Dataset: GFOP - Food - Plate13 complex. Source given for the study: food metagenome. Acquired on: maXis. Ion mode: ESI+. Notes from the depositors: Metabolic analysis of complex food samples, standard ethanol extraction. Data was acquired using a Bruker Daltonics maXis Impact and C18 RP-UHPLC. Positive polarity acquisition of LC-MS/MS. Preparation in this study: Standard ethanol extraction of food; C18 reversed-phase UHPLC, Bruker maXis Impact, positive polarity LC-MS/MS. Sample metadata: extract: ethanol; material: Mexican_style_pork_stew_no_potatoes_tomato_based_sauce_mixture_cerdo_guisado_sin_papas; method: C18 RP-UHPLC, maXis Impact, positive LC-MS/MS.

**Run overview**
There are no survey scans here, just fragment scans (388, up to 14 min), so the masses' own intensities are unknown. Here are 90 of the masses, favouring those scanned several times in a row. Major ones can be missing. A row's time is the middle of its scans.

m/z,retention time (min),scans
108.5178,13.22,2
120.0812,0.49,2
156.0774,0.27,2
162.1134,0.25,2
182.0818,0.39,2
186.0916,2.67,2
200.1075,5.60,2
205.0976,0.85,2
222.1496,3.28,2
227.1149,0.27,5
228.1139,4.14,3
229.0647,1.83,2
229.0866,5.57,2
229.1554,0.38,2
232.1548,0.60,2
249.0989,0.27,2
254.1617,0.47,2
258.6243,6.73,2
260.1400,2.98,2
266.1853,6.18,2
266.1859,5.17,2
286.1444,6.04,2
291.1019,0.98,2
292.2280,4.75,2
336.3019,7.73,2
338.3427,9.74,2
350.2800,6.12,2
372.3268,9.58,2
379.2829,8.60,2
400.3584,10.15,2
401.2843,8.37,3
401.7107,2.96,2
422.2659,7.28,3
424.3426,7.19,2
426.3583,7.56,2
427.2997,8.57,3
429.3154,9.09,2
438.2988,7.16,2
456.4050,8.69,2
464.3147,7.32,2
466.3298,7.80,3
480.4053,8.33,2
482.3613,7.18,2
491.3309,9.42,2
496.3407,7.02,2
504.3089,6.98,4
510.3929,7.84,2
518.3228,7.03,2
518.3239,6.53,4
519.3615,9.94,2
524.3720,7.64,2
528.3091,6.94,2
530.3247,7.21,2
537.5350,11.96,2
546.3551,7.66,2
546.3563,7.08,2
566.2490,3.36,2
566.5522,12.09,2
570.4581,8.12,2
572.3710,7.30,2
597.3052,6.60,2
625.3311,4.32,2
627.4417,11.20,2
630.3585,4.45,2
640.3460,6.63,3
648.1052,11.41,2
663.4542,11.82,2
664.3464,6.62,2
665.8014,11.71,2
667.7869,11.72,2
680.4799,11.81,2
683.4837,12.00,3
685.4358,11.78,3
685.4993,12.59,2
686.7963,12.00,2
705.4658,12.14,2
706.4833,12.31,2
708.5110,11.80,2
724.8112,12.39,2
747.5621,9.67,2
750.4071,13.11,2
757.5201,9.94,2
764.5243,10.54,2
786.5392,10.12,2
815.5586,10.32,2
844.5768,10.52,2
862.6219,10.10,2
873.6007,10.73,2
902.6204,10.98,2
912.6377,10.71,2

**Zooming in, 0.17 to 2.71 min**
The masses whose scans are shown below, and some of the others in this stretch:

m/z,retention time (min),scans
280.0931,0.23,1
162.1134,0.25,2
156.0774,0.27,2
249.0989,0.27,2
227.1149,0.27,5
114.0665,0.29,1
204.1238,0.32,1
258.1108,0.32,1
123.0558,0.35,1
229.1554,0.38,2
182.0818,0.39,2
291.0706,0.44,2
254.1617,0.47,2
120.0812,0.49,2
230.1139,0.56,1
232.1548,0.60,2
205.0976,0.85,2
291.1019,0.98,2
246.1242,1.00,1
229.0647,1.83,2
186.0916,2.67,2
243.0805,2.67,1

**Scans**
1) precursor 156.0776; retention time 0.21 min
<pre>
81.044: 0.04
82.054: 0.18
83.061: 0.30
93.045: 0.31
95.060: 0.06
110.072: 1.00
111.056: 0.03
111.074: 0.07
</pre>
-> [M+H]+ of histidine (C6H9N3O2); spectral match. NC(Cc1cnc[nH]1)C(=O)O.
Peak assignments: 83.061 = C4H7N2+ (loss of C2H3NO2); 93.045 = C5H5N2+ (loss of CH5NO2); 95.060 = C5H7N2+ (loss of CH3NO2); 110.072 = C5H8N3+ histidine immonium; 111.056 = C5H7N2O+ (loss of CH3NO)

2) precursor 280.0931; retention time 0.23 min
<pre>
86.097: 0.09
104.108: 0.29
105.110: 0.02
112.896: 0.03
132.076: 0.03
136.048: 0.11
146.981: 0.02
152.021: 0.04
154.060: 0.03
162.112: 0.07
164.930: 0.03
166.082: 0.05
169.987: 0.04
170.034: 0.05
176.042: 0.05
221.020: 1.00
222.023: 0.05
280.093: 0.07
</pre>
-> [M+Na]+ of C8H20NO6P, probably Glycero-3-phosphocholine, C[N+](C)(C)CCOP(=O)([O-])OCC(O)CO. Confidence 0.78. Class: Glycerophospholipids. This ion alone may not settle the call.
Peak assignments: 86.097 = C5H12N+; 104.108 = C5H14NO+ choline; 221.020 = C5H11NaO6P+ (loss of C3H9N); 280.093 = C8H20NNaO6P+ (precursor)

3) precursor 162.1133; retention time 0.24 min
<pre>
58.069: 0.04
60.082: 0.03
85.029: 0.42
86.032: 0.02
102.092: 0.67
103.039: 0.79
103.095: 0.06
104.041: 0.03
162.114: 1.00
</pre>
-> Ion formula C7H16NO3+; adduct and structure open. Confidence 1.00.
Peak assignments: 85.029 = C4H5O2+; 102.092 = C5H12NO+ (loss of C2H4O2); 103.039 = C4H7O3+ (loss of C3H9N); 162.114 = C7H16NO3+ (precursor)

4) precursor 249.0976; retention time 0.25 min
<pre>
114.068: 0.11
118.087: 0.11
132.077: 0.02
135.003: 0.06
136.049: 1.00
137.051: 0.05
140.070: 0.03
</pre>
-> [M+Na]+ of C9H14N4O3, probably Carnosine, NCCC(=O)NC(Cc1cnc[nH]1)C(=O)O. This ion alone may not settle the call. Confidence 0.78.
Peak assignments: 118.087 = C5H12NO2+; 136.049 = C4H7N3NaO+

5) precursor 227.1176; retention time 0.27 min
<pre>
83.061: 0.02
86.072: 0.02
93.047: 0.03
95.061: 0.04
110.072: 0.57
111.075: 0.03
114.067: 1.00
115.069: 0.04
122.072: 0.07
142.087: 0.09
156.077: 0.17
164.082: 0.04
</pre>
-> Unassigned.

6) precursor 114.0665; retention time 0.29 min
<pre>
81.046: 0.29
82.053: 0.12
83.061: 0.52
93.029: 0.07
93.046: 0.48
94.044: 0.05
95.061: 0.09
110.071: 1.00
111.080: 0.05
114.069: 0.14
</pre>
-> Ion formula C4H8N3O+; adduct and structure open. Possibly formed in the source. Much of the strong signal is not assigned to this ion.

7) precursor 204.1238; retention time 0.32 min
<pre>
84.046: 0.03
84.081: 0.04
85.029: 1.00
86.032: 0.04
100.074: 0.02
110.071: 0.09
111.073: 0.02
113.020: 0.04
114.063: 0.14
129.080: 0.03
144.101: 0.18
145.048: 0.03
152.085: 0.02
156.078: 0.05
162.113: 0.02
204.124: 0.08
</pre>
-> Ion formula probably C9H18NO4+. The call may need more than this one scan. Confidence 0.70.
Peak assignments: 85.029 = C4H5O2+; 204.124 = C9H18NO4+ (precursor)

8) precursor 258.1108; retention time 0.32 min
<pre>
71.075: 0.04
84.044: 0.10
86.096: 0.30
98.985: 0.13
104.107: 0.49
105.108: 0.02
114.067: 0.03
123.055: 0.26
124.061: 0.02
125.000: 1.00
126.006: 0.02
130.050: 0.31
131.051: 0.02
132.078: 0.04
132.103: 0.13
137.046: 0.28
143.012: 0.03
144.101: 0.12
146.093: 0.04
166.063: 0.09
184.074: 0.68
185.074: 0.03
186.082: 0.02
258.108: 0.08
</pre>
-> [M+H]+ of C8H20NO6P. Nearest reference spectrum Glycero-3-phosphocholine, C[N+](C)(C)CCOP(=O)([O-])OCC(O)CO; the fit is partial, so an isomer is as likely. The spectrum does not separate it from LPE O-3:0 (CCCOCC(O)COP(=O)(O)OCCN).
Peak assignments: 86.096 = C5H12N+; 98.985 = H4O4P+; 104.107 = C5H14NO+; 125.000 = C2H6O4P+; 166.063 = C5H13NO3P+ (loss of C3H8O3); 184.074 = C5H15NO4P+ (loss of C3H6O2); 258.108 = C8H21NO6P+ (precursor)

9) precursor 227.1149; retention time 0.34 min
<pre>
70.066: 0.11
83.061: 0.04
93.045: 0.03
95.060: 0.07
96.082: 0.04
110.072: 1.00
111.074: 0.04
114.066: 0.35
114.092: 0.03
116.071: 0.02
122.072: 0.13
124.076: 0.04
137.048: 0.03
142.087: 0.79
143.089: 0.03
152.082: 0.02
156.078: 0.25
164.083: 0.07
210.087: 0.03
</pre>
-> Formula C9H14N4O3, ion [M+H]+. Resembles Carnosine ([nH]1cncc1CC(N=C(O)CCN)C(=O)O) but not peak for peak; possibly an isomer.
Peak assignments: 83.061 = C4H7N2+; 93.045 = C5H5N2+; 95.060 = C5H7N2+; 110.072 = C5H8N3+; 122.072 = C6H8N3+; 152.082 = C7H10N3O+ (loss of C2H5NO2); 156.078 = C6H10N3O2+ (loss of C3H5NO); 164.083 = C8H10N3O+ (loss of CH5NO2)

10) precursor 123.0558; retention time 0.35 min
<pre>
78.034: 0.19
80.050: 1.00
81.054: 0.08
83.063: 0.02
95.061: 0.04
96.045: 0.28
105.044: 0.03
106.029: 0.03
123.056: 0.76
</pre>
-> Ion formula C6H7N2O+; adduct and structure open. Confidence 1.00.
Peak assignments: 78.034 = C5H4N+ (loss of CH3NO); 80.050 = C5H6N+ (loss of HNCO); 96.045 = C5H6NO+ (loss of HCN); 123.056 = C6H7N2O+ (precursor)

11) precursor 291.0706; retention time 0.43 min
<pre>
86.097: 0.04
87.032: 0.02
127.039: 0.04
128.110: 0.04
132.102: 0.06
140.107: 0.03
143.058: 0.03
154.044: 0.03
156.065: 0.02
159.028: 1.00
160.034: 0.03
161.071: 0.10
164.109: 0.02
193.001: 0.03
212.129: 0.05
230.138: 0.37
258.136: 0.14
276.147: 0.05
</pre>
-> [M+Na]+ of C10H12N4O5, probably Inosine, O=c1nc[nH]c2c1ncn2C1OC(CO)C(O)C1O. Confidence 0.76. Class: Purine nucleosides.
Peak assignments: 127.039 = C6H7O3+; 159.028 = C5H4N4NaO+; 161.071 = C9H9N2O+
Chance of each structure for C10H12N4O5 [M+Na]+: Inosine, O=c1nc[nH]c2c1ncn2C1OC(CO)C(O)C1O: 0.76; something else: 0.24

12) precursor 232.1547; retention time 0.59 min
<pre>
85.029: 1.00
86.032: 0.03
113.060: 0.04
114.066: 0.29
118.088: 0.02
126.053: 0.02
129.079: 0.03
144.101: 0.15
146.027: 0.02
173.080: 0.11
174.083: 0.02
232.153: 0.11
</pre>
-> CAR 4:0, C11H21NO4, [M+H]+; acylcarnitine by its class-specific fragments. Branching and the place of the chain on the backbone are not determined.
Peak assignments: 85.029 = C4H5O2+; 232.153 = C11H22NO4+ (precursor)

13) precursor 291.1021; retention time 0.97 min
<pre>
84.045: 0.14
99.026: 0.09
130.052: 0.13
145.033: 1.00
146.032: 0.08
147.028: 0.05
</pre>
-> Tentatively CC=CSCC(NC(=O)CCC(N)C(=O)O)C(=O)O (C11H18N2O5S, [M+H]+). Confidence 0.61. Class: Carboxylic acids and derivatives.
Peak assignments: 84.045 = C4H6NO+; 99.026 = C5H7S+; 145.033 = C6H9O2S+; 147.028 = C9H7S+
Chance of each structure for C11H18N2O5S [M+H]+: CC=CSCC(NC(=O)CCC(N)C(=O)O)C(=O)O: 0.61; something else: 0.39

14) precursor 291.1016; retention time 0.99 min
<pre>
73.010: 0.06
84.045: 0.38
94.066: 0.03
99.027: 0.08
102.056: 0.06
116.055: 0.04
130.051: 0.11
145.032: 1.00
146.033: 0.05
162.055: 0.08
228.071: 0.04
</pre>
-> Tentatively CC=CSCC(NC(=O)CCC(N)C(=O)O)C(=O)O (C11H18N2O5S, [M+H]+). Confidence 0.64. Class: Carboxylic acids and derivatives.
Peak assignments: 73.010 = C3H5S+; 84.045 = C4H6NO+; 99.027 = C5H7S+; 102.056 = C4H8NO2+; 130.051 = C5H8NO3+; 145.032 = C6H9O2S+; 162.055 = C9H8NO2+; 228.071 = C10H14NO3S+ (loss of CH5NO2)
Chance of each structure for C11H18N2O5S [M+H]+: CC=CSCC(NC(=O)CCC(N)C(=O)O)C(=O)O: 0.64; something else: 0.36

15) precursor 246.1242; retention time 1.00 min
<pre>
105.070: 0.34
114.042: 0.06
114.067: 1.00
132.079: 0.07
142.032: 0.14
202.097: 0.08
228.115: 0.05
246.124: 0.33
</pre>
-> Ion C13H16N3O2+, likely [M+H]+ of C13H15N3O2; structure open. Confidence 0.74.
Peak assignments: 105.070 = C8H9+; 114.067 = C4H8N3O+; 246.124 = C13H16N3O2+ (precursor)

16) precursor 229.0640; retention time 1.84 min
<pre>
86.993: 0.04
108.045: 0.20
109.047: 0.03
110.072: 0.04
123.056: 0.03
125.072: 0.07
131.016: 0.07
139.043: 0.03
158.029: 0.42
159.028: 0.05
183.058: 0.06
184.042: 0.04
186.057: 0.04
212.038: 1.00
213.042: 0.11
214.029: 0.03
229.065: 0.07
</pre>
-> Ion C9H13N2O3S+, likely [M+H]+ of C9H12N2O3S; structure open. Confidence 0.93.
Peak assignments: 108.045 = C6H6NO+; 125.072 = C6H9N2O+; 131.016 = C5H7O2S+ (loss of C4H6N2O); 184.042 = C8H10NO2S+ (loss of CH3NO); 212.038 = C9H10NO3S+ (loss of NH3); 229.065 = C9H13N2O3S+ (precursor)

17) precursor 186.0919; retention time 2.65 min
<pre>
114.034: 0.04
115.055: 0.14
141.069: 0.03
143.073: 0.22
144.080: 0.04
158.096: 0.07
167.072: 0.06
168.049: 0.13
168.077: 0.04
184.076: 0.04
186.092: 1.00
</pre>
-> Ion C12H12NO+, likely [M+H]+ of C12H11NO; structure open.

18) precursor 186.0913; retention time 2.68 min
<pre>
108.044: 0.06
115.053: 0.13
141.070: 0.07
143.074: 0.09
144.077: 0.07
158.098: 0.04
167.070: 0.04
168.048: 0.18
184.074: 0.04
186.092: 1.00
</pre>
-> Ion C12H12NO+, likely [M+H]+ of C12H11NO; structure open.

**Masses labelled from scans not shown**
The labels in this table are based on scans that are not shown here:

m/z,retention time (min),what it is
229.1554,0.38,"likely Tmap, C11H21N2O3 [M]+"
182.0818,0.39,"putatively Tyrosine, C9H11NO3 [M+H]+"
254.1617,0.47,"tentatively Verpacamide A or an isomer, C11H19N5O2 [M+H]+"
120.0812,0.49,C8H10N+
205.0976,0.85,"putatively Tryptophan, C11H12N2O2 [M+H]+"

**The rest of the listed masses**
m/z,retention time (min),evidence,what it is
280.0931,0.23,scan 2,"likely Glycero-3-phosphocholine, C8H20NO6P [M+Na]+"
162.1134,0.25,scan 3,C7H16NO3+
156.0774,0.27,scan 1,"putatively histidine, C6H9N3O2 [M+H]+"
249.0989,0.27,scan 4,"likely Carnosine, C9H14N4O3 [M+Na]+"
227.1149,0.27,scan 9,"tentatively Carnosine or an isomer, C9H14N4O3 [M+H]+"
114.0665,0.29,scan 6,probably C4H8N3O+ (the spectrum may be mixed)
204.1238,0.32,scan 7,tentatively C9H18NO4+
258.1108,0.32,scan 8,"tentatively Glycero-3-phosphocholine or an isomer, C8H20NO6P [M+H]+"
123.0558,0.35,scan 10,C6H7N2O+
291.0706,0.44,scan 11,"likely Inosine, C10H12N4O5 [M+Na]+"
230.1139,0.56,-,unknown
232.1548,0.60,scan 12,"CAR 4:0, C11H21NO4 [M+H]+"
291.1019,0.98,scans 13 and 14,"tentatively CC=CSCC(NC(=O)CCC(N)C(=O)O)C(=O)O, C11H18N2O5S [M+H]+"
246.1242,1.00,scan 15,probably C13H15N3O2 [M+H]+
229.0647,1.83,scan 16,probably C9H12N2O3S [M+H]+
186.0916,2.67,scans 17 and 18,probably C12H11NO [M+H]+
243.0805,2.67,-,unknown